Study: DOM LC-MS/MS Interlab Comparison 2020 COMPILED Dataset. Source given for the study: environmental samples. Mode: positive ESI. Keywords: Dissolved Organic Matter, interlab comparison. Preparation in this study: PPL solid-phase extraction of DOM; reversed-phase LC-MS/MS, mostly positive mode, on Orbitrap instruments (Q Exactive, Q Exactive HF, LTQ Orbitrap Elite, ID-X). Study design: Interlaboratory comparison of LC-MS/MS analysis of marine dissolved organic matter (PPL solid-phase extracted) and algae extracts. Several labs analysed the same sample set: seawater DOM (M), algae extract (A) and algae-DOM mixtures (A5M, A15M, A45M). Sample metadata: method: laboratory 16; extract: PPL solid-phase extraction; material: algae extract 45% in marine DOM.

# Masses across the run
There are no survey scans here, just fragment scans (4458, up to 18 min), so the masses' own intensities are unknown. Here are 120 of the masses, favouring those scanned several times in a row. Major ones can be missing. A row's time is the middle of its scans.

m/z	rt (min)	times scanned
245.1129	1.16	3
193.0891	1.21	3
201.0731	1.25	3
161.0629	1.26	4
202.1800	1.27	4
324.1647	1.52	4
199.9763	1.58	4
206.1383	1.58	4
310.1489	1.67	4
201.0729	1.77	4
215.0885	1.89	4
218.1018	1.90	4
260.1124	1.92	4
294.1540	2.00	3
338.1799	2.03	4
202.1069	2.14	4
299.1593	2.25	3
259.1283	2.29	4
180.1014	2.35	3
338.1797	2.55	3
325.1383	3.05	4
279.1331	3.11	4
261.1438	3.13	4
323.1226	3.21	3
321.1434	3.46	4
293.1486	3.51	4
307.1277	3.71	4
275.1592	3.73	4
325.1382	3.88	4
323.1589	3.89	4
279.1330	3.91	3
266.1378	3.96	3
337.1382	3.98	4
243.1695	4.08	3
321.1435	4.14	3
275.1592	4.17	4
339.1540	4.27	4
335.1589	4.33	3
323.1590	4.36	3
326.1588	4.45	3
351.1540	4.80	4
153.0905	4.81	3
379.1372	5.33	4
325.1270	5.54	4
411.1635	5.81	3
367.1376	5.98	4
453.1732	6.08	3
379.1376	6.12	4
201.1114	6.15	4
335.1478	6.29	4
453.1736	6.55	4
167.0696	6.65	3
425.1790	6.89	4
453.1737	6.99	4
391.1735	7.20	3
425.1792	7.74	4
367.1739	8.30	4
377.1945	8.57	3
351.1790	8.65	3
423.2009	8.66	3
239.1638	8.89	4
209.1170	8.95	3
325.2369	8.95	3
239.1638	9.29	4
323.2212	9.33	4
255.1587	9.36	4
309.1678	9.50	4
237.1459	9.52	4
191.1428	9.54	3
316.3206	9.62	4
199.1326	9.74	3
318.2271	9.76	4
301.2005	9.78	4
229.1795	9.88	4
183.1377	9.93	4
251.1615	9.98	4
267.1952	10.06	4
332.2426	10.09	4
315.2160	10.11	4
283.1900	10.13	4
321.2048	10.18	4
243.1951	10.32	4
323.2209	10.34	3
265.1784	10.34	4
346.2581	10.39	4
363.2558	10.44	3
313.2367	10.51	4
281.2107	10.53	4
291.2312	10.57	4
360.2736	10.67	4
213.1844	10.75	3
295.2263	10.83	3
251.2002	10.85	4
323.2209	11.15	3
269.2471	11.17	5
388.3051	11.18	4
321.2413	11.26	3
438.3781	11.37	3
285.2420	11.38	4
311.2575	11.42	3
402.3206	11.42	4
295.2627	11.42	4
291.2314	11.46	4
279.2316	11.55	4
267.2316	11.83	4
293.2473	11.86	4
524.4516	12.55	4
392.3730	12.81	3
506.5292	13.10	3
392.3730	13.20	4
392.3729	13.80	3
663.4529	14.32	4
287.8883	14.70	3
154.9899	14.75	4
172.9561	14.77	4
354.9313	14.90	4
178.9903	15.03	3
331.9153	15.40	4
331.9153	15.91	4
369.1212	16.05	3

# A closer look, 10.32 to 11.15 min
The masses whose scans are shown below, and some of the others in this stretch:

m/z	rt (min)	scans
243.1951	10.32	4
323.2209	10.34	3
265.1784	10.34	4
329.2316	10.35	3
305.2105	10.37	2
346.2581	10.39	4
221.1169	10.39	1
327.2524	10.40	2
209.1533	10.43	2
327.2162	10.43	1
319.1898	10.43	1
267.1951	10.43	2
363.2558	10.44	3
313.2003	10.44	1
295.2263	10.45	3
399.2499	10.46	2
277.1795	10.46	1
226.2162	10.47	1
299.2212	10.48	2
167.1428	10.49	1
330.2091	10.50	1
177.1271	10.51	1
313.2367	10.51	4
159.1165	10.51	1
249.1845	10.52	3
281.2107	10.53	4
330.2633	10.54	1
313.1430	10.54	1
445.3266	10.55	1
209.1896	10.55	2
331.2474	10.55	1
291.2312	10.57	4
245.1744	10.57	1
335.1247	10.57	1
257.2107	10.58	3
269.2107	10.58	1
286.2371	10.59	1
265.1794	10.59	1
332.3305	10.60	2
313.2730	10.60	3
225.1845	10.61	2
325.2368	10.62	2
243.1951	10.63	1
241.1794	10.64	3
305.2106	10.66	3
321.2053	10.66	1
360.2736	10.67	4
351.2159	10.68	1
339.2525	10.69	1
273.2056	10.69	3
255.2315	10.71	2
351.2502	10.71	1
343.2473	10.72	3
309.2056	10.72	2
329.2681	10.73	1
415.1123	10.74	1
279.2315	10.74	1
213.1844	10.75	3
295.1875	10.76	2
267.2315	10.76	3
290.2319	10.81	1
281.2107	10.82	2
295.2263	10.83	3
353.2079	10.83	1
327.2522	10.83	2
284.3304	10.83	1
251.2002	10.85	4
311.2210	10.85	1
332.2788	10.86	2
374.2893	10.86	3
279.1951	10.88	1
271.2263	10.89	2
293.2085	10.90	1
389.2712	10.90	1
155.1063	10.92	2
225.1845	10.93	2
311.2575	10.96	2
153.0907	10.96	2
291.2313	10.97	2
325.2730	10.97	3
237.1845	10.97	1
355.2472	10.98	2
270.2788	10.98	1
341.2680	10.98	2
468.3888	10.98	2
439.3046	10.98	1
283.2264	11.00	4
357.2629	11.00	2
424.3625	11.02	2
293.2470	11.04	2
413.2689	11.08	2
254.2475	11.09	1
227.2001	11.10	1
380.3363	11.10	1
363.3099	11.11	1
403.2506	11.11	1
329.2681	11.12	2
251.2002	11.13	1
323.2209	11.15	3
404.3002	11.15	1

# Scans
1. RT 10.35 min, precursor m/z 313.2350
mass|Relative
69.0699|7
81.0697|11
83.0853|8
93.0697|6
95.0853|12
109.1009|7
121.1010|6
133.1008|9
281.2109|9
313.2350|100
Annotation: Ion formula C18H33O4+; adduct and structure open. Confidence 1.00.
Peak assignments: 313.2350 = precursor; 281.2109 = C17H29O3+ (CH4O lost); 133.1008 = C10H13+; 121.1010 = C9H13+; 109.1009 = C8H13+; 95.0853 = C7H11+; 93.0697 = C7H9+; 83.0853 = C6H11+; 81.0697 = C6H9+; 69.0699 = C5H9+

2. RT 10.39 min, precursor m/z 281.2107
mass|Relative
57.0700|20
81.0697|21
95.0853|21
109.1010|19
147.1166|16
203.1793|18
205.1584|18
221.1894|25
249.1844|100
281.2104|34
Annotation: Ion formula C17H29O3+; adduct and structure open. Confidence 1.00.
Peak assignments: 281.2104 = precursor; 249.1844 = C16H25O2+ (CH4O lost); 221.1894 = C15H25O+ (C2H4O2 lost); 205.1584 = C14H21O+ (C3H8O2 lost); 203.1793 = C15H23+ (C2H6O3 lost); 147.1166 = C11H15+; 109.1010 = C8H13+; 95.0853 = C7H11+; 81.0697 = C6H9+; 57.0700 = C4H9+

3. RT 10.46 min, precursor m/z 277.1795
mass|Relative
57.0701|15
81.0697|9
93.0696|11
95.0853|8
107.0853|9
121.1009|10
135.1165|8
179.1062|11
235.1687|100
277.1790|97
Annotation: Ion formula C17H25O3+; adduct and structure open. Confidence 1.00.
Peak assignments: 277.1790 = precursor; 235.1687 = C15H23O2+ (C2H2O lost); 179.1062 = C11H15O2+ (C6H10O lost); 135.1165 = C10H15+; 121.1009 = C9H13+; 107.0853 = C8H11+; 95.0853 = C7H11+; 93.0696 = C7H9+; 81.0697 = C6H9+; 57.0701 = C4H9+

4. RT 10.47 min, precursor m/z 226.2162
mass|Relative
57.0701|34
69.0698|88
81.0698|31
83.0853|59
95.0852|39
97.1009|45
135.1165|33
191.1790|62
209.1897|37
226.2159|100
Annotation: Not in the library, but it fragments like FA 18:1 amide offset by -56.0626 = -C4H8. Likely C14H27NO, observed as [M+H]+. Suggests C4H8 fewer (shorter chain).
Peak assignments: 226.2159 = precursor; 209.1897 = C14H25O+ (NH3 lost); 191.1790 = C14H23+ (H2O + NH3 lost); 97.1009 = C7H13+; 95.0852 = C7H11+; 83.0853 = C6H11+; 81.0698 = C6H9+; 69.0698 = C5H9+; 57.0701 = C4H9+

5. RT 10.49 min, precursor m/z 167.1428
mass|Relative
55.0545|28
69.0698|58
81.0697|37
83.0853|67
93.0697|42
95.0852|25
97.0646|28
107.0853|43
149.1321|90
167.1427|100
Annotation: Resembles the [M+H-2H2O]+ spectrum of 12-Hydroxy lauric acid (O=C(O)CCCCCCCCCCCO, m/z 181.1587); the precursor differs by -CH2. That gives C11H19O+.
Peak assignments: 167.1427 = precursor; 149.1321 = C11H17+ (H2O lost); 107.0853 = C8H11+ (C3H8O lost); 97.0646 = C6H9O+ (C5H10 lost); 95.0852 = C7H11+ (C4H8O lost); 93.0697 = C7H9+ (C4H10O lost); 83.0853 = C6H11+ (C5H8O lost); 81.0697 = C6H9+ (C5H10O lost); 69.0698 = C5H9+ (C6H10O lost); 55.0545 = C4H7+

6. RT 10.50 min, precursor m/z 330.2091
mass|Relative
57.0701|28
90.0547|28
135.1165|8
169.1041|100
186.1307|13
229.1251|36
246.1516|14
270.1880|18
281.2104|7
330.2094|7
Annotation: C17H32NO3S+; most likely C17H31NO3S as [M+H]+. No structure assigned. Confidence 0.92.
Peak assignments: 330.2094 = precursor; 281.2104 = C17H29O3+ (H3NS lost); 270.1880 = C15H28NOS+ (C2H4O2 lost); 246.1516 = C12H24NO2S+ (C5H8O lost); 229.1251 = C12H21O2S+; 186.1307 = C10H20NS+; 169.1041 = C10H17S+; 135.1165 = C10H15+; 90.0547 = C3H8NO2+; 57.0701 = C4H9+

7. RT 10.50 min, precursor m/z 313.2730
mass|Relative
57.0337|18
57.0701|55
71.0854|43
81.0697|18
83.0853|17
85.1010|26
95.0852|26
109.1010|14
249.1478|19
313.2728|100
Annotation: Ion formula C19H37O3+; adduct and structure open. Confidence 1.00. Likely class: Glycerolipids.
Peak assignments: 313.2728 = precursor; 109.1010 = C8H13+; 95.0852 = C7H11+; 85.1010 = C6H13+; 83.0853 = C6H11+; 81.0697 = C6H9+; 71.0854 = C5H11+; 57.0701 = C4H9+; 57.0337 = C3H5O+

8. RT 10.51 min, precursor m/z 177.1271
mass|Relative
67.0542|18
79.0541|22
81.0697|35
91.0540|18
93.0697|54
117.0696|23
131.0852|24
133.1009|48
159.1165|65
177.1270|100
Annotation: Ion formula C12H17O+; adduct and structure open. Confidence 1.00.
Peak assignments: 177.1270 = precursor; 159.1165 = C12H15+ (H2O lost); 133.1009 = C10H13+ (C2H4O lost); 131.0852 = C10H11+ (C2H6O lost); 117.0696 = C9H9+ (C3H8O lost); 93.0697 = C7H9+ (C5H8O lost); 91.0540 = C7H7+ (C5H10O lost); 81.0697 = C6H9+ (C6H8O lost); 79.0541 = C6H7+ (C6H10O lost); 67.0542 = C5H7+

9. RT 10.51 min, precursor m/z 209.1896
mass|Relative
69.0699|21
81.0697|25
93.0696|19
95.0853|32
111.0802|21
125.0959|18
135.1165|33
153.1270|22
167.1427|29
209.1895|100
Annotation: Ion formula C14H25O+; adduct and structure open. Confidence 1.00. Likely class: Fatty Acyls.
Peak assignments: 209.1895 = precursor; 167.1427 = C11H19O+ (C3H6 lost); 153.1270 = C10H17O+ (C4H8 lost); 135.1165 = C10H15+ (C4H10O lost); 125.0959 = C8H13O+ (C6H12 lost); 111.0802 = C7H11O+ (C7H14 lost); 95.0853 = C7H11+; 93.0696 = C7H9+; 81.0697 = C6H9+; 69.0699 = C5H9+

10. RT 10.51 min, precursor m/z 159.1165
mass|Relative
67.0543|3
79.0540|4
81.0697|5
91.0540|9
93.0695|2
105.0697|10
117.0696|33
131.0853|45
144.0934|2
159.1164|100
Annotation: Ion formula C12H15+; adduct and structure open. Confidence 1.00.
Peak assignments: 159.1164 = precursor; 131.0853 = C10H11+ (C2H4 lost); 117.0696 = C9H9+ (C3H6 lost); 105.0697 = C8H9+ (C4H6 lost); 93.0695 = C7H9+ (C5H6 lost); 91.0540 = C7H7+ (C5H8 lost); 81.0697 = C6H9+ (C6H6 lost); 79.0540 = C6H7+ (C6H8 lost); 67.0543 = C5H7+ (C7H8 lost)

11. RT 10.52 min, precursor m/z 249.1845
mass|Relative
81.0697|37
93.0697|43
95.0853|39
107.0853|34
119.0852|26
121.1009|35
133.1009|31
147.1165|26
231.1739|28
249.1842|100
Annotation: Ion formula C16H25O2+; adduct and structure open. Confidence 1.00.
Peak assignments: 249.1842 = precursor; 231.1739 = C16H23O+ (H2O lost); 147.1165 = C11H15+; 133.1009 = C10H13+; 121.1009 = C9H13+; 119.0852 = C9H11+; 107.0853 = C8H11+; 95.0853 = C7H11+; 93.0697 = C7H9+; 81.0697 = C6H9+

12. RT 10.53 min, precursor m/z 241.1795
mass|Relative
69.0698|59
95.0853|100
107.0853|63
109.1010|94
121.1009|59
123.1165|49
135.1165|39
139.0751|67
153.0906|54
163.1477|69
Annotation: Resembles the [M+H]+ spectrum of FA 14:1 (m/z 227.2006); the precursor differs by +O -H2. Likely C14H24O3, observed as [M+H]+. Probably CH2 oxidized to a carbonyl; the site is not known. The formula is firmer than the structure.
Peak assignments: 153.0906 = C9H13O2+ (C5H12O lost); 139.0751 = C8H11O2+; 135.1165 = C10H15+; 123.1165 = C9H15+; 121.1009 = C9H13+; 109.1010 = C8H13+; 107.0853 = C8H11+; 95.0853 = C7H11+; 69.0698 = C5H9+

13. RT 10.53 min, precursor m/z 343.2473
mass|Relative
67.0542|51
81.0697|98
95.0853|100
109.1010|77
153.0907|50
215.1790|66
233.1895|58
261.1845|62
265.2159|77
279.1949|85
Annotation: C19H35O5+; most likely C19H34O5 as [M+H]+. No structure assigned. Confidence 0.95. Likely class: Fatty Acyls.
Peak assignments: 279.1949 = C17H27O3+; 265.2159 = C17H29O2+ (C2H6O3 lost); 261.1845 = C17H25O2+; 233.1895 = C16H25O+; 215.1790 = C16H23+; 153.0907 = C9H13O2+; 109.1010 = C8H13+; 95.0853 = C7H11+; 81.0697 = C6H9+; 67.0542 = C5H7+

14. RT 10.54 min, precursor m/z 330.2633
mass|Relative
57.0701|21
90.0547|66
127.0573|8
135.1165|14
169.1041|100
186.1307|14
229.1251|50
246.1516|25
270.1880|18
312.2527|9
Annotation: C18H36NO4+; most likely C18H35NO4 as [M+H]+. No structure assigned. Much of the strong signal is not assigned to this ion.

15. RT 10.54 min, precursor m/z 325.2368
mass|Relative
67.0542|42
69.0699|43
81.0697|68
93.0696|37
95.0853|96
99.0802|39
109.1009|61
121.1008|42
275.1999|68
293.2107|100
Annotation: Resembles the [M+H]+ spectrum of FA 18:3;O (m/z 295.2268); the precursor differs by +CH2O. So [M+H]+ of C19H32O4. Treat the relationship as a lead only.
Peak assignments: 121.1008 = C9H13+; 109.1009 = C8H13+; 99.0802 = C6H11O+; 95.0853 = C7H11+; 93.0696 = C7H9+; 81.0697 = C6H9+; 69.0699 = C5H9+; 67.0542 = C5H7+

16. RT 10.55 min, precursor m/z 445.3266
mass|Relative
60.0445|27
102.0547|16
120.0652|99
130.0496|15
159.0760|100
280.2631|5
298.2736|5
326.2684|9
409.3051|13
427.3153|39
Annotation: C23H45N2O6+; most likely C23H44N2O6 as [M+H]+. No structure assigned. Confidence 0.99. Likely class: Carboxylic acids and derivatives.
Peak assignments: 427.3153 = C23H43N2O5+ (H2O lost); 409.3051 = C23H41N2O4+ (2 H2O lost); 326.2684 = C19H36NO3+; 298.2736 = C18H36NO2+; 280.2631 = C18H34NO+; 159.0760 = C6H11N2O3+; 130.0496 = C5H8NO3+; 120.0652 = C4H10NO3+; 102.0547 = C4H8NO2+; 60.0445 = C2H6NO+

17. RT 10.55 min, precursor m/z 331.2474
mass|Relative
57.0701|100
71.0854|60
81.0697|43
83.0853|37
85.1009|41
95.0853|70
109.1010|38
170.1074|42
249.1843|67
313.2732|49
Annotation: C18H35O5+; most likely C18H34O5 as [M+H]+. No structure assigned. Confidence 0.98.
Peak assignments: 249.1843 = C16H25O2+; 109.1010 = C8H13+; 95.0853 = C7H11+; 85.1009 = C6H13+; 83.0853 = C6H11+; 81.0697 = C6H9+; 71.0854 = C5H11+; 57.0701 = C4H9+

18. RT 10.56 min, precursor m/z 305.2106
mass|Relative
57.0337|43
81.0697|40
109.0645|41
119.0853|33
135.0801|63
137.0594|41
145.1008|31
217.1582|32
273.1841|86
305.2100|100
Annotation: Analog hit: FA 18:3;O2 | [M+H-H2O]+ | delta +12.0000 | +C. Ion formula C19H29O3+. Treat the relationship as a lead only.
Peak assignments: 305.2100 = precursor; 145.1008 = C11H13+; 135.0801 = C9H11O+; 119.0853 = C9H11+; 109.0645 = C7H9O+; 81.0697 = C6H9+; 57.0337 = C3H5O+

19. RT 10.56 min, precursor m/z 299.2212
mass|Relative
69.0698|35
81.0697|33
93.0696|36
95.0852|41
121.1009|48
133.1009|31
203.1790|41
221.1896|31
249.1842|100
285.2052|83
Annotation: Tentatively the lipid FA 16:2;O2 methyl ester (C17H30O4, [M+H]+). Confidence 0.55.
Peak assignments: 285.2052 = C16H29O4+ (CH2 lost); 249.1842 = C16H25O2+; 221.1896 = C15H25O+ (C2H6O3 lost); 203.1790 = C15H23+; 133.1009 = C10H13+; 121.1009 = C9H13+; 95.0852 = C7H11+; 93.0696 = C7H9+; 81.0697 = C6H9+; 69.0698 = C5H9+

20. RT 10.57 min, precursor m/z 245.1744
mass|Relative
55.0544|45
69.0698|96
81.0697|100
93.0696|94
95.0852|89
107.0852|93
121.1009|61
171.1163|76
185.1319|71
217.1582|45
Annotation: C13H25O4+; most likely C13H24O4 as [M+H]+. No structure assigned. Confidence 0.94.
Peak assignments: 121.1009 = C9H13+; 107.0852 = C8H11+; 95.0852 = C7H11+; 93.0696 = C7H9+; 81.0697 = C6H9+; 69.0698 = C5H9+; 55.0544 = C4H7+

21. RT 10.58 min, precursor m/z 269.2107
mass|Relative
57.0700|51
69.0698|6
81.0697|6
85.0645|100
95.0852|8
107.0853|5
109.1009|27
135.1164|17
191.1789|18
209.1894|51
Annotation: Ion formula C16H29O3+; adduct and structure open. Confidence 0.98.
Peak assignments: 209.1894 = C14H25O+ (C2H4O2 lost); 191.1789 = C14H23+ (C2H6O3 lost); 135.1164 = C10H15+; 109.1009 = C8H13+; 107.0853 = C8H11+; 95.0852 = C7H11+; 85.0645 = C5H9O+; 81.0697 = C6H9+; 69.0698 = C5H9+; 57.0700 = C4H9+

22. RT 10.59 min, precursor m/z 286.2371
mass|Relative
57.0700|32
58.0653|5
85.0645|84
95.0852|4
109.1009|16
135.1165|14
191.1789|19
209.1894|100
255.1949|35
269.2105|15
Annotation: Ion formula C16H32NO3+; adduct and structure open. Confidence 1.00.
Peak assignments: 269.2105 = C16H29O3+ (NH3 lost); 255.1949 = C15H27O3+ (CH5N lost); 209.1894 = C14H25O+ (C2H7NO2 lost); 191.1789 = C14H23+; 135.1165 = C10H15+; 109.1009 = C8H13+; 95.0852 = C7H11+; 85.0645 = C5H9O+; 57.0700 = C4H9+

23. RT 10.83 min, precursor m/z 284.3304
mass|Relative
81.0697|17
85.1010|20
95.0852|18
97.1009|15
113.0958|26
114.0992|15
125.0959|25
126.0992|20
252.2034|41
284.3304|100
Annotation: Best ion formula, uncertain: C19H42N+. This spectrum alone may not be enough to confirm it.

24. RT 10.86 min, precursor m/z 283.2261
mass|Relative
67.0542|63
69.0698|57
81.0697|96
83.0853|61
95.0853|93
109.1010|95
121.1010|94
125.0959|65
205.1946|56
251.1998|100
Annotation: Ion formula C17H31O3+; adduct and structure open. Confidence 1.00. Likely class: Fatty Acyls.
Peak assignments: 251.1998 = C16H27O2+ (CH4O lost); 205.1946 = C15H25+ (C2H6O3 lost); 125.0959 = C8H13O+; 121.1010 = C9H13+; 109.1010 = C8H13+; 95.0853 = C7H11+; 83.0853 = C6H11+; 81.0697 = C6H9+; 69.0698 = C5H9+; 67.0542 = C5H7+

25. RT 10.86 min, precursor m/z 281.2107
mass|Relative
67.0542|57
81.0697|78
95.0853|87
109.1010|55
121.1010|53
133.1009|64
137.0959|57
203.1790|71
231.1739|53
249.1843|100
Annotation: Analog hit: FA 18:3;O | [M+H]+ | delta -14.0157 | -CH2. That gives C17H28O3 ([M+H]+). Probably one CH2 fewer (demethylated form or lower homolog); the site is not known. Treat the relationship as a lead only.
Peak assignments: 137.0959 = C9H13O+; 133.1009 = C10H13+; 121.1010 = C9H13+; 109.1010 = C8H13+; 95.0853 = C7H11+; 81.0697 = C6H9+; 67.0542 = C5H7+

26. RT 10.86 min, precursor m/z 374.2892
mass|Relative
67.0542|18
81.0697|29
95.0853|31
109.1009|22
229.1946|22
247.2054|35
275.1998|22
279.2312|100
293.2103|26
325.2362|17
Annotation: Ion formula C20H40NO5+; adduct and structure open. Confidence 1.00.
Peak assignments: 325.2362 = C19H33O4+; 293.2103 = C18H29O3+; 279.2312 = C18H31O2+; 275.1998 = C18H27O2+; 247.2054 = C17H27O+; 229.1946 = C17H25+; 109.1009 = C8H13+; 95.0853 = C7H11+; 81.0697 = C6H9+; 67.0542 = C5H7+

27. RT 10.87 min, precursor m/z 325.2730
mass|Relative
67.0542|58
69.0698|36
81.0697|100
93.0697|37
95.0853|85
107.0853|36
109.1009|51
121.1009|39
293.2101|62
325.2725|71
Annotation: Ion formula C20H37O3+; adduct and structure open. Confidence 0.98.
Peak assignments: 325.2725 = precursor; 121.1009 = C9H13+; 109.1009 = C8H13+; 107.0853 = C8H11+; 95.0853 = C7H11+; 93.0697 = C7H9+; 81.0697 = C6H9+; 69.0698 = C5H9+; 67.0542 = C5H7+

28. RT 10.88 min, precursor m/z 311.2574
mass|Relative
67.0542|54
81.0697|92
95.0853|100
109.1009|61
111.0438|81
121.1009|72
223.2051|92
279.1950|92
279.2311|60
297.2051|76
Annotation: Ion formula C19H35O3+; adduct and structure open. Confidence 1.00.
Peak assignments: 279.2311 = C18H31O2+ (CH4O lost); 223.2051 = C15H27O+ (C4H8O2 lost); 121.1009 = C9H13+; 111.0438 = C6H7O2+; 109.1009 = C8H13+; 95.0853 = C7H11+; 81.0697 = C6H9+; 67.0542 = C5H7+

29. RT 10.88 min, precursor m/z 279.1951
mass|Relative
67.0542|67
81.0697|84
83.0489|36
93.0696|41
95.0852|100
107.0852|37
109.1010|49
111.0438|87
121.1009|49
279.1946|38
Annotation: Ion formula C17H27O3+; adduct and structure open. Confidence 0.99.
Peak assignments: 279.1946 = precursor; 121.1009 = C9H13+; 111.0438 = C6H7O2+; 109.1010 = C8H13+; 107.0852 = C8H11+; 95.0852 = C7H11+; 93.0696 = C7H9+; 83.0489 = C5H7O+; 81.0697 = C6H9+; 67.0542 = C5H7+

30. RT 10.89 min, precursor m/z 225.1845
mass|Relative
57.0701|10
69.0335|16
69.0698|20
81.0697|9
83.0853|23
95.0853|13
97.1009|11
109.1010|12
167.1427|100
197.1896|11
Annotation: Ion formula C14H25O2+; adduct and structure open. Confidence 0.99.
Peak assignments: 197.1896 = C13H25O+ (CO lost); 167.1427 = C11H19O+ (C3H6O lost); 109.1010 = C8H13+; 97.1009 = C7H13+; 95.0853 = C7H11+; 83.0853 = C6H11+; 81.0697 = C6H9+; 69.0698 = C5H9+; 69.0335 = C4H5O+; 57.0701 = C4H9+

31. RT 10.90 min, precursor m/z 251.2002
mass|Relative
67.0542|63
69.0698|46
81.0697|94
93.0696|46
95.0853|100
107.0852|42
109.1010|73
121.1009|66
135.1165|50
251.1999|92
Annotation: Ion formula C16H27O2+; adduct and structure open. Confidence 1.00. Likely class: Fatty Acyls.
Peak assignments: 251.1999 = precursor; 135.1165 = C10H15+; 121.1009 = C9H13+; 109.1010 = C8H13+; 107.0852 = C8H11+; 95.0853 = C7H11+; 93.0696 = C7H9+; 81.0697 = C6H9+; 69.0698 = C5H9+; 67.0542 = C5H7+

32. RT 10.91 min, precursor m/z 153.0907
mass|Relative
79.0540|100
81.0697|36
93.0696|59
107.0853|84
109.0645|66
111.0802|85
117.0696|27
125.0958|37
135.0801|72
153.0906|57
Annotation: Ion formula C9H13O2+; adduct and structure open. Confidence 1.00.
Peak assignments: 153.0906 = precursor; 135.0801 = C9H11O+ (H2O lost); 125.0958 = C8H13O+ (CO lost); 117.0696 = C9H9+ (2 H2O lost); 111.0802 = C7H11O+ (C2H2O lost); 109.0645 = C7H9O+ (C2H4O lost); 107.0853 = C8H11+ (CH2O2 lost); 93.0696 = C7H9+ (C2H4O2 lost); 81.0697 = C6H9+ (C3H4O2 lost); 79.0540 = C6H7+ (C3H6O2 lost)

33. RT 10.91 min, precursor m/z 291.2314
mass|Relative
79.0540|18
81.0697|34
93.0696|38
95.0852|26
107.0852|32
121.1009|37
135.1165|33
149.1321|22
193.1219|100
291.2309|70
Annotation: Ion formula C19H31O2+; adduct and structure open. Confidence 1.00.
Peak assignments: 291.2309 = precursor; 193.1219 = C12H17O2+ (C7H14 lost); 149.1321 = C11H17+; 135.1165 = C10H15+; 121.1009 = C9H13+; 107.0852 = C8H11+; 95.0852 = C7H11+; 93.0696 = C7H9+; 81.0697 = C6H9+; 79.0540 = C6H7+

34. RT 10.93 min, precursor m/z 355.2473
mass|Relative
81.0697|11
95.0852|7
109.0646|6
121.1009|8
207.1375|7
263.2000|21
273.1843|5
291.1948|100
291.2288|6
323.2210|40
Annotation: C20H35O5+; most likely C20H34O5 as [M+H]+. No structure assigned. Confidence 0.93.
Peak assignments: 323.2210 = C19H31O4+ (CH4O lost); 291.1948 = C18H27O3+; 273.1843 = C18H25O2+; 263.2000 = C17H27O2+ (C3H8O3 lost); 207.1375 = C13H19O2+; 121.1009 = C9H13+; 109.0646 = C7H9O+; 95.0852 = C7H11+; 81.0697 = C6H9+

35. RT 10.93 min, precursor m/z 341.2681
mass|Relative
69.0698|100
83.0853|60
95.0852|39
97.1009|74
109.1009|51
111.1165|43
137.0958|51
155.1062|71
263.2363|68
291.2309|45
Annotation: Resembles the [M+H-H2O]+ spectrum of FA 18:1;O methyl ester (m/z 295.2632); the precursor differs by +CH2O2. Ion formula C20H37O4+. The scaffold is a hypothesis.
Peak assignments: 291.2309 = C19H31O2+; 263.2363 = C18H31O+ (C2H6O3 lost); 155.1062 = C9H15O2+; 137.0958 = C9H13O+; 111.1165 = C8H15+; 109.1009 = C8H13+; 97.1009 = C7H13+; 95.0852 = C7H11+; 83.0853 = C6H11+; 69.0698 = C5H9+

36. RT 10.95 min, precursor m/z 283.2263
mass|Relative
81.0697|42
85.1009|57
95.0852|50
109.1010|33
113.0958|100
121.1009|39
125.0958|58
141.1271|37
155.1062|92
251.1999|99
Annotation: Ion formula C17H31O3+; adduct and structure open. Confidence 1.00.
Peak assignments: 251.1999 = C16H27O2+ (CH4O lost); 155.1062 = C9H15O2+; 141.1271 = C9H17O+; 125.0958 = C8H13O+; 121.1009 = C9H13+; 113.0958 = C7H13O+; 109.1010 = C8H13+; 95.0852 = C7H11+; 85.1009 = C6H13+; 81.0697 = C6H9+

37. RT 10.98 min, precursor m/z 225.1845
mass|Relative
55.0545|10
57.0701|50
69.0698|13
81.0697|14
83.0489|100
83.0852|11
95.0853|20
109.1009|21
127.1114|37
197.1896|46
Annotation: Ion formula C14H25O2+; adduct and structure open. Confidence 1.00.
Peak assignments: 197.1896 = C13H25O+ (CO lost); 127.1114 = C8H15O+ (C6H10O lost); 109.1009 = C8H13+; 95.0853 = C7H11+; 83.0852 = C6H11+; 83.0489 = C5H7O+; 81.0697 = C6H9+; 69.0698 = C5H9+; 57.0701 = C4H9+; 55.0545 = C4H7+

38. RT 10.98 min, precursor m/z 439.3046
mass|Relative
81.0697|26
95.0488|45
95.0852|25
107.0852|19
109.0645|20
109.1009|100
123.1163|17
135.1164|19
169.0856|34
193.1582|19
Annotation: Ion formula C25H43O6+; adduct and structure open. Confidence 0.99.
Peak assignments: 193.1582 = C13H21O+; 169.0856 = C9H13O3+; 135.1164 = C10H15+; 123.1163 = C9H15+; 109.1009 = C8H13+; 109.0645 = C7H9O+; 107.0852 = C8H11+; 95.0852 = C7H11+; 95.0488 = C6H7O+; 81.0697 = C6H9+

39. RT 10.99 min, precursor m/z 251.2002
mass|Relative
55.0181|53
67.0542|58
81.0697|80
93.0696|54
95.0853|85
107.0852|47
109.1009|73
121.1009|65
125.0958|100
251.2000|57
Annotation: Ion formula C16H27O2+; adduct and structure open. Confidence 1.00.
Peak assignments: 251.2000 = precursor; 125.0958 = C8H13O+; 121.1009 = C9H13+; 109.1009 = C8H13+; 107.0852 = C8H11+; 95.0853 = C7H11+; 93.0696 = C7H9+; 81.0697 = C6H9+; 67.0542 = C5H7+; 55.0181 = C3H3O+

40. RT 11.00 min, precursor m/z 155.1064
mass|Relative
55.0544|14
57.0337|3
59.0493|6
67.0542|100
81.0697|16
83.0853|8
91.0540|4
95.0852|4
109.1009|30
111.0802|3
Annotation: Ion formula C9H15O2+; adduct and structure open. Confidence 1.00.
Peak assignments: 109.1009 = C8H13+ (CH2O2 lost); 91.0540 = C7H7+; 83.0853 = C6H11+ (C3H4O2 lost); 81.0697 = C6H9+ (C3H6O2 lost); 67.0542 = C5H7+ (C4H8O2 lost); 59.0493 = C3H7O+ (C6H8O lost); 55.0544 = C4H7+

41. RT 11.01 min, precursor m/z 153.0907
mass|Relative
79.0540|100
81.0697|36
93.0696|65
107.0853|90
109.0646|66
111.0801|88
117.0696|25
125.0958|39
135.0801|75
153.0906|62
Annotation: Ion formula C9H13O2+; adduct and structure open. Confidence 1.00.
Peak assignments: 153.0906 = precursor; 135.0801 = C9H11O+ (H2O lost); 125.0958 = C8H13O+ (CO lost); 117.0696 = C9H9+ (2 H2O lost); 111.0801 = C7H11O+ (C2H2O lost); 109.0646 = C7H9O+ (C2H4O lost); 107.0853 = C8H11+ (CH2O2 lost); 93.0696 = C7H9+ (C2H4O2 lost); 81.0697 = C6H9+ (C3H4O2 lost); 79.0540 = C6H7+ (C3H6O2 lost)

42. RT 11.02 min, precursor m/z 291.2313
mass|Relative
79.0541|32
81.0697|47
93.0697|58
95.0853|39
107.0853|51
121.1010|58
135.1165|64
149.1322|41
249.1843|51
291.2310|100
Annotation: Ion formula C19H31O2+; adduct and structure open. Confidence 1.00.
Peak assignments: 291.2310 = precursor; 249.1843 = C16H25O2+ (C3H6 lost); 149.1322 = C11H17+; 135.1165 = C10H15+; 121.1010 = C9H13+; 107.0853 = C8H11+; 95.0853 = C7H11+; 93.0697 = C7H9+; 81.0697 = C6H9+; 79.0541 = C6H7+

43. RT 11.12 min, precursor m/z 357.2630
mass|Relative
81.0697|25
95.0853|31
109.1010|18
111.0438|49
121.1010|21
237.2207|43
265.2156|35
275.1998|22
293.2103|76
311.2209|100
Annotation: C20H37O5+; most likely C20H36O5 as [M+H]+. No structure assigned. Confidence 0.93.
Peak assignments: 311.2209 = C18H31O4+ (C2H6O lost); 293.2103 = C18H29O3+; 275.1998 = C18H27O2+; 265.2156 = C17H29O2+ (C3H8O3 lost); 237.2207 = C16H29O+; 121.1010 = C9H13+; 111.0438 = C6H7O2+; 109.1010 = C8H13+; 95.0853 = C7H11+; 81.0697 = C6H9+

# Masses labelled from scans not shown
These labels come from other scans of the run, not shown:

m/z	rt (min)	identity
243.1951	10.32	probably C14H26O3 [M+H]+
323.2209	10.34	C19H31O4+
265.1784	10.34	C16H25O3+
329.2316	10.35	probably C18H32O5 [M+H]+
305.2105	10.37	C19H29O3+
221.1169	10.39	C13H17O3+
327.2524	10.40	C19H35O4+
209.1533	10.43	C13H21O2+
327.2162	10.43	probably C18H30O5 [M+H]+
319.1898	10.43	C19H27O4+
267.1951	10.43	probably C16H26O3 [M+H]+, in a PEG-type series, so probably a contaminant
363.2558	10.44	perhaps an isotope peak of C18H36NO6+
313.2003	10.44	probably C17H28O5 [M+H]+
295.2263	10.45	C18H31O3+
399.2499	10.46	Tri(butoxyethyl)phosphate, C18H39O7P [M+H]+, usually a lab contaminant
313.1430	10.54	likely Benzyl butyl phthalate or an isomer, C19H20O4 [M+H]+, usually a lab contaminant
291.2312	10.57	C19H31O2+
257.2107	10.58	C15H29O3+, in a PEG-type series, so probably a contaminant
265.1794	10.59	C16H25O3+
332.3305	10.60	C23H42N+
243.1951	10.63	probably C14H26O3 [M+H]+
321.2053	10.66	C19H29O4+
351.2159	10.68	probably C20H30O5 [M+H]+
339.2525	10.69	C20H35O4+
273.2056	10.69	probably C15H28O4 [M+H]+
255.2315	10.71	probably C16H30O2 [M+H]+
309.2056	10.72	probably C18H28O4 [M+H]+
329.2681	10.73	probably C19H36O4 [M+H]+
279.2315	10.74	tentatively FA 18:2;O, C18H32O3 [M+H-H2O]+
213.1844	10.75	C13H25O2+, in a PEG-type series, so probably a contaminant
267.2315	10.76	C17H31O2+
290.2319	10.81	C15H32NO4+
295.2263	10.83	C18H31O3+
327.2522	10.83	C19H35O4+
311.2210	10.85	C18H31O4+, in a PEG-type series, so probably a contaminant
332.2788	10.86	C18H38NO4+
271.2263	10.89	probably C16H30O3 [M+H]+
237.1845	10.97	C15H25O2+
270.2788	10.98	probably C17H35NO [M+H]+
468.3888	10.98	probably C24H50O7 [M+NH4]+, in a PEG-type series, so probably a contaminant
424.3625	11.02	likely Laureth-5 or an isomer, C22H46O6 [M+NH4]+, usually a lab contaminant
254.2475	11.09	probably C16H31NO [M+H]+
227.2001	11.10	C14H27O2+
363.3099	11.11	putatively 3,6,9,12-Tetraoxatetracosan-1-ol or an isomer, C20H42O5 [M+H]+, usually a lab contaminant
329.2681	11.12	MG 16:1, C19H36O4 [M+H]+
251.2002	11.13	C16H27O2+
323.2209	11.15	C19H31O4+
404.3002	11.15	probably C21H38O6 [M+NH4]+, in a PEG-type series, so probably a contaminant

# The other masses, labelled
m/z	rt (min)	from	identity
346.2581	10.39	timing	probably [M+NH4]+ of the molecule that gives 329.2316 (C18H32O5)
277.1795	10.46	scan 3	C17H25O3+
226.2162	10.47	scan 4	probably C14H27NO [M+H]+
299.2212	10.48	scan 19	tentatively FA 16:2;O2 methyl ester, C17H30O4 [M+H]+
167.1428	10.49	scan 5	C11H19O+
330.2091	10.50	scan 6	probably C17H31NO3S [M+H]+
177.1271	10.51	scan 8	C12H17O+
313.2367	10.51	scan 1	C18H33O4+, in a PEG-type series, so probably a contaminant
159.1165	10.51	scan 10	C12H15+
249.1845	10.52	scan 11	C16H25O2+
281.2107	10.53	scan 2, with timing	probably [M+H-H2O]+ of the molecule that gives 299.2212 (tentatively FA 16:2;O2 methyl ester)
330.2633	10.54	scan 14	probably C18H35NO4 [M+H]+ (the spectrum may be mixed)
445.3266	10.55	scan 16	probably C23H44N2O6 [M+H]+
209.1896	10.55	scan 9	C14H25O+
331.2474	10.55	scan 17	probably C18H34O5 [M+H]+
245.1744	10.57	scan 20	probably C13H24O4 [M+H]+
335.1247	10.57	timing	probably [M+Na]+ of the molecule that gives 313.1430 (likely Benzyl butyl phthalate or an isomer), usually a lab contaminant
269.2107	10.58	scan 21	C16H29O3+, in a PEG-type series, so probably a contaminant
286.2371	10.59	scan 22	C16H32NO3+
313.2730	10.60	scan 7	C19H37O3+
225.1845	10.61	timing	probably [M+H-H2O]+ of the molecule that gives 243.1951 (C14H26O3)
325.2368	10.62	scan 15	probably C19H32O4 [M+H]+
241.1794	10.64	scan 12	probably C14H24O3 [M+H]+
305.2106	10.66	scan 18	C19H29O3+
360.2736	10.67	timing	probably [M+NH4]+ of the molecule that gives 343.2473 (C19H34O5)
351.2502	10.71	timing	probably [M+Na]+ of the molecule that gives 329.2681 (C19H36O4)
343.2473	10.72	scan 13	probably C19H34O5 [M+H]+
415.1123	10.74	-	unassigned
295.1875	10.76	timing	probably [M+Na]+ of the molecule that gives 273.2056 (C15H28O4)
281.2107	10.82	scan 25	probably C17H28O3 [M+H]+
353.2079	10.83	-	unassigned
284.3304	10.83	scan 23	tentatively C19H42N+
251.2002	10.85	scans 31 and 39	C16H27O2+
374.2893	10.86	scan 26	C20H40NO5+
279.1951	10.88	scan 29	C17H27O3+
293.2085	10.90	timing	probably [M+Na]+ of the molecule that gives 271.2263 (C16H30O3)
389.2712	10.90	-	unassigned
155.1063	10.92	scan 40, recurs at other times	C9H15O2+ (perhaps background, or a peak's tail)
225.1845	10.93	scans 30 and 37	C14H25O2+, in a PEG-type series, so probably a contaminant
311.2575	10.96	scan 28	C19H35O3+
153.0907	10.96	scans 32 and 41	C9H13O2+
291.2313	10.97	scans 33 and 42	C19H31O2+
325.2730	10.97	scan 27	C20H37O3+
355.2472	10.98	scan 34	probably C20H34O5 [M+H]+, in a PEG-type series, so probably a contaminant
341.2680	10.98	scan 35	C20H37O4+
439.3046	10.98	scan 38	C25H43O6+
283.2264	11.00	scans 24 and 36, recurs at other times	C17H31O3+ (perhaps background, or a peak's tail)
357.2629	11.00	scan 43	probably C20H36O5 [M+H]+, in a PEG-type series, so probably a contaminant
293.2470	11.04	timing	probably [M+H-2H2O]+ of the molecule that gives 329.2681 (MG 16:1)
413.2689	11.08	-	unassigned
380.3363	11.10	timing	probably [M+NH4]+ of the molecule that gives 363.3099 (putatively 3,6,9,12-Tetraoxatetracosan-1-ol or an isomer), usually a lab contaminant
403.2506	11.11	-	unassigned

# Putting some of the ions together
- At 10.35 min, 2 masses probably come from one molecule, C18H32O5: 329.2316 [M+H]+ and 346.2581 [M+NH4]+.
- At 10.48 min, 2 masses probably come from one molecule, tentatively FA 16:2;O2 methyl ester (C17H30O4): 299.2212 [M+H]+ and 281.2107 [M+H-H2O]+.
- At 10.54 min, 2 masses probably come from one molecule, likely Benzyl butyl phthalate or an isomer (C19H20O4), usually a lab contaminant: 313.1430 [M+H]+ and 335.1247 [M+Na]+.
- At 10.63 min, 2 masses probably come from one molecule, C14H26O3: 243.1951 [M+H]+ and 225.1845 [M+H-H2O]+.
- At 10.69 min, 2 masses probably come from one molecule, C15H28O4: 273.2056 [M+H]+ and 295.1875 [M+Na]+.
- At 10.72 min, 2 masses probably come from one molecule, C19H34O5: 343.2473 [M+H]+ and 360.2736 [M+NH4]+.
- At 10.73 min, 2 masses probably come from one molecule, C19H36O4: 329.2681 [M+H]+ and 351.2502 [M+Na]+.
- At 10.89 min, 2 masses probably come from one molecule, C16H30O3: 271.2263 [M+H]+ and 293.2085 [M+Na]+.
- At 11.11 min, 2 masses probably come from one molecule, putatively 3,6,9,12-Tetraoxatetracosan-1-ol or an isomer (C20H42O5), usually a lab contaminant: 363.3099 [M+H]+ and 380.3363 [M+NH4]+.
- At 11.12 min, 2 masses probably come from one molecule, MG 16:1 (C19H36O4): 329.2681 [M+H]+ and 293.2470 [M+H-2H2O]+.